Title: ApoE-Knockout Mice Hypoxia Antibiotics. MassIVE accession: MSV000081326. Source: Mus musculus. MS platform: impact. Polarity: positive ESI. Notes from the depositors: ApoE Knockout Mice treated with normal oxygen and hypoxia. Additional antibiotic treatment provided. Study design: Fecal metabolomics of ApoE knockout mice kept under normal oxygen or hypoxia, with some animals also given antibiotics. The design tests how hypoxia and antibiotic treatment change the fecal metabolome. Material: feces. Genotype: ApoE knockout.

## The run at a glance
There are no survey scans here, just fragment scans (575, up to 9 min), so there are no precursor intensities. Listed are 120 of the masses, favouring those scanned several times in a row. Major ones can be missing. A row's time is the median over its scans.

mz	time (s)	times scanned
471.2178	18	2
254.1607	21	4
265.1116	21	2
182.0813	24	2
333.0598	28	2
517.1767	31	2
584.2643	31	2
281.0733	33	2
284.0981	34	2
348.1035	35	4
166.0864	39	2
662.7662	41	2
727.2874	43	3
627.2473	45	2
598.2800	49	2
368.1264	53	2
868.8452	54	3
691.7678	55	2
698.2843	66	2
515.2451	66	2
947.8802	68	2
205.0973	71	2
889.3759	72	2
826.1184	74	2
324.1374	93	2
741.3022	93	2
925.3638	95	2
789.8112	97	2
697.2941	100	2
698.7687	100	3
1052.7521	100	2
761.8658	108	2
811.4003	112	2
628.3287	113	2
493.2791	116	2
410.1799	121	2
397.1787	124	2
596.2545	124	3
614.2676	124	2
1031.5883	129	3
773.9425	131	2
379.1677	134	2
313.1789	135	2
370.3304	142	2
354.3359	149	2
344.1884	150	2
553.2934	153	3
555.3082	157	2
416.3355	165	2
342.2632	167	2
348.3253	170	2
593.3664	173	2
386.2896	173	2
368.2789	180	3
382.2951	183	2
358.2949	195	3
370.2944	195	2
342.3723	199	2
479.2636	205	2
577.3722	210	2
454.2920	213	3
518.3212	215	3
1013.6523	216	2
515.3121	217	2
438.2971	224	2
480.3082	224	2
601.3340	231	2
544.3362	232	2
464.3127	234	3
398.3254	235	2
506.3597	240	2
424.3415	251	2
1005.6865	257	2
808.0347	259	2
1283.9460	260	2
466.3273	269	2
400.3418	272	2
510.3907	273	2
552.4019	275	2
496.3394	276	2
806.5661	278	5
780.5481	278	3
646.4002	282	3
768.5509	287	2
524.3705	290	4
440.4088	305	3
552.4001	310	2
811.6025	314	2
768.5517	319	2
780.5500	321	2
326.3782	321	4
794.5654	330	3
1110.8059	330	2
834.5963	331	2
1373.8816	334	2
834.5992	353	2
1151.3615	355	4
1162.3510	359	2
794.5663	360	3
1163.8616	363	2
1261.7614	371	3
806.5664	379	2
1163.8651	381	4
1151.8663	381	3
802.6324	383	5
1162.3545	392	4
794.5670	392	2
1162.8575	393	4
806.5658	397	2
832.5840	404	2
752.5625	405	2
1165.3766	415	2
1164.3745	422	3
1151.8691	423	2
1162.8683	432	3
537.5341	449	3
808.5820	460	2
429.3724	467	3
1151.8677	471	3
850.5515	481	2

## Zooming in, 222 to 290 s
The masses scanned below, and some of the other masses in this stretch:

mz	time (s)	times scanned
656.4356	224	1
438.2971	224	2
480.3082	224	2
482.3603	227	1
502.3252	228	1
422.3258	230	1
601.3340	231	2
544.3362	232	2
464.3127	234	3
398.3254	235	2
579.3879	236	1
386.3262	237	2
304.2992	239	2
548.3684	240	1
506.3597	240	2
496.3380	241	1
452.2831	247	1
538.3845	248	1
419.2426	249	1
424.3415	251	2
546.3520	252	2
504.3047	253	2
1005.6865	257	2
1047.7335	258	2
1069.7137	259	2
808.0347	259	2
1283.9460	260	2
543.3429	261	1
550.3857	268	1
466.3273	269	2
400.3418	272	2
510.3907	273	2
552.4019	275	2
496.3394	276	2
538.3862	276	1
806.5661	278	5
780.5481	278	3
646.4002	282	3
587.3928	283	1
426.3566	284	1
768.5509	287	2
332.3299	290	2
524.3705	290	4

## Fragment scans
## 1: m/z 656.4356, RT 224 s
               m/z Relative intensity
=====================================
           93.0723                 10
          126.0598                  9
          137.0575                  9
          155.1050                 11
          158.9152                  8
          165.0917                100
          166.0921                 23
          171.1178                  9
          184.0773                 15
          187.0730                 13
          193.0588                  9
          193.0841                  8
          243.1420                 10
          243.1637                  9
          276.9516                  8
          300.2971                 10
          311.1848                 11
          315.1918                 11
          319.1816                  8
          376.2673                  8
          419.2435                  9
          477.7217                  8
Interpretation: Ion C35H62NO10+, likely [M+NH4]+ of C35H58O10; structure open. A better scan would help confirm this.
Peaks: 165.0917 C10H13O2+; 311.1848 C17H27O5+; 376.2673 C19H38NO6+

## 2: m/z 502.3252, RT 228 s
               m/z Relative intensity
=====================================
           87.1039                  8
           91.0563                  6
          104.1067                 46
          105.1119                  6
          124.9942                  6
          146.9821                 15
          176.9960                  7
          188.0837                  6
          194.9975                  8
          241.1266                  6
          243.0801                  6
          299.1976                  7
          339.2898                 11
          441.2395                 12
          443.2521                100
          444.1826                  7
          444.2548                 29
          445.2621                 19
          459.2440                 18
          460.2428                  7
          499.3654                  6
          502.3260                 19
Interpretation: Probably LPC O-16:1, C24H50NO6P, as [M+Na]+.
Peaks: 104.1067 C5H14NO+; 146.9821 C2H5NaO4P+; 299.1976 C13H32O5P+; 339.2898 C21H39O3+; 443.2521 C21H41NaO6P+ loss of C3H9N; 502.3260 C24H50NNaO6P+ (precursor)

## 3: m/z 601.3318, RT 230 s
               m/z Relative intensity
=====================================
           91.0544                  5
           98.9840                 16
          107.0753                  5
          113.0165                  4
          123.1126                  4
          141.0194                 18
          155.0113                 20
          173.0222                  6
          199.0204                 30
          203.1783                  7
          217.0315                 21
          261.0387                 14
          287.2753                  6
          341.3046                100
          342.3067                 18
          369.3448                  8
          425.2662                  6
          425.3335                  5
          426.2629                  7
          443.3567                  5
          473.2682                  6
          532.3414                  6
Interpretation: Probably LPI 18:0, C27H53O12P, as [M+H]+. A better scan would help confirm this.
Peaks: 91.0544 C7H7+; 98.9840 H4O4P+; 203.1783 C15H23+; 261.0387 C13H9O6+; 341.3046 C21H41O3+; 425.2662 C20H42O7P+ loss of C7H12O5

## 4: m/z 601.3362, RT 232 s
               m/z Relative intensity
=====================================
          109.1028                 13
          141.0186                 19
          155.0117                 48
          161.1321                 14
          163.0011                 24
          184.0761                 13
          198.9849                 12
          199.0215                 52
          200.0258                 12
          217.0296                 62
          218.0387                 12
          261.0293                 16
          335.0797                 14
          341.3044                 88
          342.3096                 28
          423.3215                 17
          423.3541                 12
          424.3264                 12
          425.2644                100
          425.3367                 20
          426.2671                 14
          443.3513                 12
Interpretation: Ion formula probably C32H50NaO9+. A better scan would help confirm this.
Peaks: 141.0186 C6H5O4+; 161.1321 C12H17+; 198.9849 C5H4NaO7+; 199.0215 C6H8NaO6+; 341.3044 C21H41O3+; 423.3215 C27H44NaO2+ loss of C5H6O7; 425.2644 C25H38NaO4+ loss of C7H12O5; 425.3367 C27H46NaO2+ loss of C5H4O7; 443.3513 C29H47O3+ loss of C3H3NaO6

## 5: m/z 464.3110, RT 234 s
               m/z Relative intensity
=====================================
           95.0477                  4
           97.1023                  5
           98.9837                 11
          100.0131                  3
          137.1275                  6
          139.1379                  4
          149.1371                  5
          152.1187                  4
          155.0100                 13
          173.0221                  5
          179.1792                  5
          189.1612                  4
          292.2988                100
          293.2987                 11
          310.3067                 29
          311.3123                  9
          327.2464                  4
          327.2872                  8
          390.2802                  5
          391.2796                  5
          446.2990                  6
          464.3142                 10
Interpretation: Tentatively the lipid LPE O-18:2 (C23H46NO6P, [M+H]+). A better scan would help confirm this.
Peaks: 98.9837 H4O4P+; 155.0100 C3H8O5P+; 179.1792 C13H23+; 292.2988 C20H38N+ loss of C3H9O6P; 464.3142 C23H47NO6P+ (precursor)

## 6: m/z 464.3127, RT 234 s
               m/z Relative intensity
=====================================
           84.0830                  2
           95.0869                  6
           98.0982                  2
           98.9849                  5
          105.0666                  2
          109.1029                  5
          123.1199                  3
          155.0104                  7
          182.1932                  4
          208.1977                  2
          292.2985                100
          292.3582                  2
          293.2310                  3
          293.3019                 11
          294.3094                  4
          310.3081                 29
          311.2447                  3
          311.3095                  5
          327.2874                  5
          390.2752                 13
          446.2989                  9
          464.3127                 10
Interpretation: Probably LPE O-18:2, C23H46NO6P, as [M+H]+. A better scan would help confirm this.
Peaks: 98.9849 H4O4P+; 155.0104 C3H8O5P+; 292.2985 C20H38N+ loss of C3H9O6P; 327.2874 C20H39O3+ loss of C3H8NO3P; 390.2752 C20H41NO4P+ loss of C3H6O2; 464.3127 C23H47NO6P+ (precursor)

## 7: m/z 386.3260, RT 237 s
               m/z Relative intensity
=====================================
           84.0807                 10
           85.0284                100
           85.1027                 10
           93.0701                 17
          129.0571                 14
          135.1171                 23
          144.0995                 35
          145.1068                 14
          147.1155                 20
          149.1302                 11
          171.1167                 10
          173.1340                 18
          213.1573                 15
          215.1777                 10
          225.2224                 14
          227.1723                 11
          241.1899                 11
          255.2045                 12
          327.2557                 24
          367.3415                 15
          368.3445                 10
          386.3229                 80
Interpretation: Fragments with one fitting formula: 171.1167 C13H15+, 135.1171 C10H15+, 93.0701 C7H9+, 85.0284 C4H5O2+, 84.0807 C5H10N+. Formula: undetermined. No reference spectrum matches.

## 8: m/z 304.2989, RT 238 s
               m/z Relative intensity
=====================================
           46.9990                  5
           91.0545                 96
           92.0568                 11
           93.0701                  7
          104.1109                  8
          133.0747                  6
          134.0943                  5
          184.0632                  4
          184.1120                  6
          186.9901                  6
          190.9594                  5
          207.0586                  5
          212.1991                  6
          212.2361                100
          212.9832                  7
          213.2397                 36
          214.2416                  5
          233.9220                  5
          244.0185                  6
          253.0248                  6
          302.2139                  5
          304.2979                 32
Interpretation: Ion formula C21H38N+; adduct and structure open. A better scan would help confirm this.
Peaks: 91.0545 C7H7+; 93.0701 C7H9+; 212.2361 C14H30N+ loss of C7H8; 304.2979 C21H38N+ (precursor)

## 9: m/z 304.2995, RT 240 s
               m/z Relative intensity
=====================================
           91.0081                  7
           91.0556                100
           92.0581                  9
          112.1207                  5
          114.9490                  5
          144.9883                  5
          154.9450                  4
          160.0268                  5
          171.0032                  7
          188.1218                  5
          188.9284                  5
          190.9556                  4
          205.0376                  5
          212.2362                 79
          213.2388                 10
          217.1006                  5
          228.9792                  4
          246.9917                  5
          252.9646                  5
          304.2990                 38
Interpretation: Ion formula C21H38N+; adduct and structure open. A better scan would help confirm this.

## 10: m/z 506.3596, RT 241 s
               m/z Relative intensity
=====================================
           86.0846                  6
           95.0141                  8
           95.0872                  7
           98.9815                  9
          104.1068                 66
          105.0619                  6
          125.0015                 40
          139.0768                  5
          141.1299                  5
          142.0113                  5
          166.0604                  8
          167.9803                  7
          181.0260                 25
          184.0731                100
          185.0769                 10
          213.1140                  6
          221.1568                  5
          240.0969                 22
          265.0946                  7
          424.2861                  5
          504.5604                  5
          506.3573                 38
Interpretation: Ion C26H53NO6P+, likely [M+H]+ of C26H52NO6P; structure open. A better scan would help confirm this.
Peaks: 104.1068 C5H14NO+; 181.0260 C5H10O5P+; 184.0731 C5H15NO4P+; 506.3573 C26H53NO6P+ (precursor)

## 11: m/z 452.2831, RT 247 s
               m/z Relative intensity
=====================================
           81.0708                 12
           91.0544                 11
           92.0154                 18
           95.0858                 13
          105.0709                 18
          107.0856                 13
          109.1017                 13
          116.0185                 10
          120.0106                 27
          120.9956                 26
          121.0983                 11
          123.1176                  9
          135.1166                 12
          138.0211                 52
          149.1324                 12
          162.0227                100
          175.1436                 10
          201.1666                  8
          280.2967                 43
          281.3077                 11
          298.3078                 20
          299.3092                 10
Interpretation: Ion formula probably C25H42NO4S+. A better scan would help confirm this.
Peaks: 91.0544 C7H7+; 92.0154 C2H6NOS+; 95.0858 C7H11+; 107.0856 C8H11+; 109.1017 C8H13+; 120.0106 C3H6NO2S+; 120.9956 C3H5O3S+; 123.1176 C9H15+; 135.1166 C10H15+; 138.0211 C3H8NO3S+; 149.1324 C11H17+; 162.0227 C5H8NO3S+; 201.1666 C12H25S+

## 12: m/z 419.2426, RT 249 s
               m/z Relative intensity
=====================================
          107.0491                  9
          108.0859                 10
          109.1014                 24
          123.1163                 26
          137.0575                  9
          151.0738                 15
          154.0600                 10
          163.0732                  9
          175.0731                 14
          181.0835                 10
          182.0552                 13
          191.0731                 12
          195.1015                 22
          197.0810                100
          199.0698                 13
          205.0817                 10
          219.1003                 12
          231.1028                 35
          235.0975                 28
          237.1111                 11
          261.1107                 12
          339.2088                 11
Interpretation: Ion formula probably C24H35O6+.
Peaks: 107.0491 C7H7O+; 109.1014 C8H13+; 123.1163 C9H15+; 195.1015 C11H15O3+; 197.0810 C10H13O4+; 219.1003 C13H15O3+; 237.1111 C13H17O4+ loss of C11H18O2; 261.1107 C15H17O4+ loss of C9H18O2
Possible structures for C24H34O6 [M+H]+ (probability): CJ-13, COc1cc(OC)c2c(c1)C(CCCCCCC1CCC3(CCC(C)O3)O1)OC2=O, p=0.08; CCC(C)(C)C(=O)OC1C2CC3C1OC(=O)C3C2C(=O)OC1(CC)CC2CCC1C2, p=0.04; none of these, p=0.88

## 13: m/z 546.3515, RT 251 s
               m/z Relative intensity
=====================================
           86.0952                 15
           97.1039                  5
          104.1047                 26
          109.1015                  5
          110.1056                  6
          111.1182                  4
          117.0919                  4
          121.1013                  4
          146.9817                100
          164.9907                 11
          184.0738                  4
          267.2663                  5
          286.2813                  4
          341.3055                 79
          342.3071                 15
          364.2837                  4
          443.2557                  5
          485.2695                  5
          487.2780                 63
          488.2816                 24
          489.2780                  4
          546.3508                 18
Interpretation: Probably LPC 18:0, C26H54NO7P, as [M+Na]+.
Peaks: 109.1015 C8H13+; 121.1013 C9H13+; 146.9817 C2H5NaO4P+; 341.3055 C21H41O3+; 487.2780 C23H45NaO7P+ loss of C3H9N; 546.3508 C26H54NNaO7P+ (precursor)

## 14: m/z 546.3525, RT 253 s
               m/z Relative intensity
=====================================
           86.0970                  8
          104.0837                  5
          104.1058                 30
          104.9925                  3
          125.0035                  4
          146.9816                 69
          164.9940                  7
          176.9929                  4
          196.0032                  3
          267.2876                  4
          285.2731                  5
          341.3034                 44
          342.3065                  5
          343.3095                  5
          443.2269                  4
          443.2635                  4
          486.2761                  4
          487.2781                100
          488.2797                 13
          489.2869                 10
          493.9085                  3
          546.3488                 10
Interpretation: Tentatively the lipid LPC 18:0 (C26H54NO7P, [M+Na]+).
Peaks: 86.0970 C5H12N+; 146.9816 C2H5NaO4P+; 176.9929 C3H7NaO5P+; 341.3034 C21H41O3+; 487.2781 C23H45NaO7P+ loss of C3H9N; 546.3488 C26H54NNaO7P+ (precursor)

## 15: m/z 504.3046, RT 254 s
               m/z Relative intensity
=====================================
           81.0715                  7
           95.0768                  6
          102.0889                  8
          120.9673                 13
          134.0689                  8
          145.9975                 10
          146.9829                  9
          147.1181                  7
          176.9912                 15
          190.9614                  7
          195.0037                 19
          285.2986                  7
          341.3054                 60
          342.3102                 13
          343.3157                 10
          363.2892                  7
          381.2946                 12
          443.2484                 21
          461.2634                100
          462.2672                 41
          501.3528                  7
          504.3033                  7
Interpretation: Probably LPE 18:0, C23H48NO7P, as [M+Na]+. A better scan would help confirm this.
Peaks: 145.9975 C2H6NNaO3P+; 176.9912 C3H7NaO5P+; 341.3054 C21H41O3+ loss of C2H7NNaO4P; 461.2634 C21H43NaO7P+ loss of C2H5N; 504.3033 C23H48NNaO7P+ (precursor)

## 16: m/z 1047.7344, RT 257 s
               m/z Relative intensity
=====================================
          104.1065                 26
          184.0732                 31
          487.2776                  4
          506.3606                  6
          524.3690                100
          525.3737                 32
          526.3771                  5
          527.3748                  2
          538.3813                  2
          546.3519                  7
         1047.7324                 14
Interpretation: Ion formula C52H109N2O14P2+; adduct and structure open. Some main peaks are unassigned, so the spectrum may be mixed.

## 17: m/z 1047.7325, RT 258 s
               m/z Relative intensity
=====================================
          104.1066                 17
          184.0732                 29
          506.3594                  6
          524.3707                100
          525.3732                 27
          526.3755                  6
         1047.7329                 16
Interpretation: Ion formula C52H109N2O14P2+; adduct and structure open. Some main peaks are unassigned, so the spectrum may be mixed.

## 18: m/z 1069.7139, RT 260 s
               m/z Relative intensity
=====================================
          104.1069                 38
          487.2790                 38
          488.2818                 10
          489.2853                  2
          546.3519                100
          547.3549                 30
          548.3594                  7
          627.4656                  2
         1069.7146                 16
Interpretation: Ion formula C52H108N2NaO14P2+; adduct and structure open. Some main peaks are unassigned, so the spectrum may be mixed.

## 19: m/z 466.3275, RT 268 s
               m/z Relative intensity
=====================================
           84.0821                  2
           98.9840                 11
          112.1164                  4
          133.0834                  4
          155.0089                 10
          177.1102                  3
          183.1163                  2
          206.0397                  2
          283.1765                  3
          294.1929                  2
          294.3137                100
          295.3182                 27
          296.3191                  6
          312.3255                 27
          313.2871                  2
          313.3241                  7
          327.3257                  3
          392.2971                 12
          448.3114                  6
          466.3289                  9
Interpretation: Probably LPE O-18:1, C23H48NO6P, as [M+H]+. A better scan would help confirm this.
Peaks: 98.9840 H4O4P+; 294.3137 C20H40N+ loss of C3H9O6P; 312.3255 C20H42NO+ loss of C3H7O5P; 466.3289 C23H49NO6P+ (precursor)

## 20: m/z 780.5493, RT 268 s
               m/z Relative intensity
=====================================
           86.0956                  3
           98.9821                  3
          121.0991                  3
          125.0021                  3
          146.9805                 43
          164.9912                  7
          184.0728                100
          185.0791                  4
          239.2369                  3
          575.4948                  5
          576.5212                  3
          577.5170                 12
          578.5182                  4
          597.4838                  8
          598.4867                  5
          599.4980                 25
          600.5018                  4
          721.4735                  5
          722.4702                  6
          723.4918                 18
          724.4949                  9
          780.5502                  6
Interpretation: Ion formula probably C42H80NNaO8P+. Class: Glycerophospholipids.
Peaks: 164.9912 C2H7NaO5P+; 599.4980 C37H68NaO4+ loss of C5H12NO4P; 721.4735 C39H71NaO8P+ loss of C3H9N; 722.4702 C38H70NNaO8P+ loss of C4H10; 723.4918 C39H73NaO8P+ loss of C3H7N; 780.5502 C42H80NNaO8P+ (precursor)

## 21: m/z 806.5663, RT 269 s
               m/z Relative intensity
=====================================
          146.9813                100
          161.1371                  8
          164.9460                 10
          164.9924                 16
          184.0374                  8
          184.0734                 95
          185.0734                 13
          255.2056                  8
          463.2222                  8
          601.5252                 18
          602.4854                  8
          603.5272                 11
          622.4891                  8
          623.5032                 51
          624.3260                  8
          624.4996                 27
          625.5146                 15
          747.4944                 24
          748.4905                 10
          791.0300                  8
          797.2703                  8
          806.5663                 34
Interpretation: Ion formula probably C46H81NO8P+. Class: Glycerophospholipids.
Peaks: 184.0374 C4H11NO5P+; 184.0734 C5H15NO4P+; 463.2222 C25H36O6P+; 624.4996 C40H66NO4+ loss of C6H15O4P; 625.5146 C34H74O7P+ loss of C12H7NO; 747.4944 C43H72O8P+ loss of C3H9N; 748.4905 C42H71NO8P+ loss of C4H10; 806.5663 C46H81NO8P+ (precursor)

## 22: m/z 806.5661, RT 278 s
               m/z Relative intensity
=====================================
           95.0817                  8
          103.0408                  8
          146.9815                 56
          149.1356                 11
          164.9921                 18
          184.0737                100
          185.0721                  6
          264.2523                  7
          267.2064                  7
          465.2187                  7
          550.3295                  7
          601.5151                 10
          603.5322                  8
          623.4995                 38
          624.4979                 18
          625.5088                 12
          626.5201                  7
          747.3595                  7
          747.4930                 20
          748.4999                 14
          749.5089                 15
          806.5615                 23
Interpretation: Ion C46H81NO8P+, likely [M+H]+ of C46H80NO8P; structure open. Class: Glycerophospholipids.
Peaks: 184.0737 C5H15NO4P+; 550.3295 C30H49NO6P+; 603.5322 C39H71O4+; 747.4930 C43H72O8P+ loss of C3H9N; 748.4999 C43H73O8P+•; 749.5089 C43H74O8P+ loss of C3H7N; 806.5615 C46H81NO8P+ (precursor)

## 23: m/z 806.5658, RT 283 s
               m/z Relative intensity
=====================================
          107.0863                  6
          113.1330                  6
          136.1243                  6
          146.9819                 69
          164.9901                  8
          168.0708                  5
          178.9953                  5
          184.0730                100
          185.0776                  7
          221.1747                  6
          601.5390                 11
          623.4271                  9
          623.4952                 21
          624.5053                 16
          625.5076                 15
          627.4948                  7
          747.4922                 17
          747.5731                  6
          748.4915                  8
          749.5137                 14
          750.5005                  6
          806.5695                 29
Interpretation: Ion C46H81NO8P+, likely [M+H]+ of C46H80NO8P; structure open. Class: Glycerophospholipids.
Peaks: 107.0863 C8H11+; 113.1330 C8H17+; 184.0730 C5H15NO4P+; 221.1747 C11H25O4+; 747.4922 C43H72O8P+ loss of C3H9N; 748.4915 C42H71NO8P+ loss of C4H10; 806.5695 C46H81NO8P+ (precursor)

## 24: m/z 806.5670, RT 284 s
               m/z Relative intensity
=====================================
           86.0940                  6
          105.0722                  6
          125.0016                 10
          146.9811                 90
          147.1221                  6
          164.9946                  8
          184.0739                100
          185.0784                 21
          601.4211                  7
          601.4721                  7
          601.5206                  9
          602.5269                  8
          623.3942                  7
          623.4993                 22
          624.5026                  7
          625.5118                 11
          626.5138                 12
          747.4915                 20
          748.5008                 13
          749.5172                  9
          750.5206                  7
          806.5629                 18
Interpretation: Ion C46H81NO8P+, likely [M+H]+ of C46H80NO8P; structure open.
Peaks: 164.9946 C4H6O5P+; 184.0739 C5H15NO4P+; 601.4211 C33H62O7P+; 601.4721 C38H66O3P+; 623.4993 C34H72O7P+ loss of C12H9NO; 747.4915 C43H72O8P+ loss of C3H9N; 748.5008 C43H73O8P+•; 806.5629 C46H81NO8P+ (precursor)

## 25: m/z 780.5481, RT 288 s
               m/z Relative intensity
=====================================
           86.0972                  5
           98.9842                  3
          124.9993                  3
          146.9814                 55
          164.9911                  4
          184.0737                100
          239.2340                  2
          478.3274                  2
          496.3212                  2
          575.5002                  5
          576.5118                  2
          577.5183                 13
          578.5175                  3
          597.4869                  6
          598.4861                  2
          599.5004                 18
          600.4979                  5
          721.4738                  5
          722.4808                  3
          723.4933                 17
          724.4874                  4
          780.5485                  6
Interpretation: Ion formula probably C42H80NNaO8P+. Class: Glycerophospholipids.
Peaks: 86.0972 C5H12N+; 146.9814 C2H5NaO4P+; 721.4738 C39H71NaO8P+ loss of C3H9N; 723.4933 C39H73NaO8P+ loss of C3H7N; 780.5485 C42H80NNaO8P+ (precursor)

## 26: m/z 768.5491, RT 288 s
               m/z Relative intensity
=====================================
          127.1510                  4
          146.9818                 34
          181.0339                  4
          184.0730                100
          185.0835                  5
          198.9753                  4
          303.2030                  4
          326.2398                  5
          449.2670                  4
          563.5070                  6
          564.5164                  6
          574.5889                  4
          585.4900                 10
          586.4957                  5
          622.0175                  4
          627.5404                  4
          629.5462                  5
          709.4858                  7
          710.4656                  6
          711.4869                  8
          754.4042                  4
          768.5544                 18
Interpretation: Ion formula probably C43H79NO8P+.
Peaks: 184.0730 C5H15NO4P+; 449.2670 C22H42O7P+; 768.5544 C43H79NO8P+ (precursor)

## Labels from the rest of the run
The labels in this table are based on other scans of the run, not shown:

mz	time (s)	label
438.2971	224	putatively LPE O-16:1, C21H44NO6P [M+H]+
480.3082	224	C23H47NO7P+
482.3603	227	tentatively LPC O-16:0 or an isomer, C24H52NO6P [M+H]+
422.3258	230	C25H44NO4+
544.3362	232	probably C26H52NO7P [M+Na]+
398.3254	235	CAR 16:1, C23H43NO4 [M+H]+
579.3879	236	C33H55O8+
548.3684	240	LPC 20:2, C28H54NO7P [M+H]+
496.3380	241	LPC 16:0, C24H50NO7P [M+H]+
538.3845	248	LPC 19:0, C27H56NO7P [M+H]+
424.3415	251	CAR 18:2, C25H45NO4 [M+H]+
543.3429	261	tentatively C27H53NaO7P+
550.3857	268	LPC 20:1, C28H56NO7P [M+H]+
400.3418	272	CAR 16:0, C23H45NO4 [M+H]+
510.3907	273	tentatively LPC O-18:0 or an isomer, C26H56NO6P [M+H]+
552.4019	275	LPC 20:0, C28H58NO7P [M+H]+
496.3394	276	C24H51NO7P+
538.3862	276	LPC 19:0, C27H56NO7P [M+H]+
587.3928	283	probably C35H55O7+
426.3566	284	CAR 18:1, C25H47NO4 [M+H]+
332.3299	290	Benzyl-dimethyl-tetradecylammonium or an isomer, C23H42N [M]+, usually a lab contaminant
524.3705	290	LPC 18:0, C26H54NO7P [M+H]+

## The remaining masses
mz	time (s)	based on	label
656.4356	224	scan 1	probably C35H58O10 [M+NH4]+
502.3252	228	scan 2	likely LPC O-16:1, C24H50NO6P [M+Na]+
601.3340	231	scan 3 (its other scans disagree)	likely LPI 18:0, C27H53O12P [M+H]+
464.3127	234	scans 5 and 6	likely LPE O-18:2, C23H46NO6P [M+H]+
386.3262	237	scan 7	not assigned
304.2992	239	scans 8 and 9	probably C21H38N+
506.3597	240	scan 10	probably C26H52NO6P [M+H]+
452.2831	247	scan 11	tentatively C25H42NO4S+
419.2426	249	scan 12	tentatively C24H35O6+
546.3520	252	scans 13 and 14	likely LPC 18:0, C26H54NO7P [M+Na]+
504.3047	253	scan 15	likely LPE 18:0, C23H48NO7P [M+Na]+
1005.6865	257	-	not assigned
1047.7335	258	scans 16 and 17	probably C52H109N2O14P2+ (the spectrum may be mixed)
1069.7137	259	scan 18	probably C52H108N2NaO14P2+ (the spectrum may be mixed)
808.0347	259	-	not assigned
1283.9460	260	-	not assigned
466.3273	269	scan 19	likely LPE O-18:1, C23H48NO6P [M+H]+
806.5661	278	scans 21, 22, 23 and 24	probably C46H80NO8P [M+H]+
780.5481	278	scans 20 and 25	tentatively C42H80NNaO8P+
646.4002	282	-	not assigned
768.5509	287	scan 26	tentatively C43H79NO8P+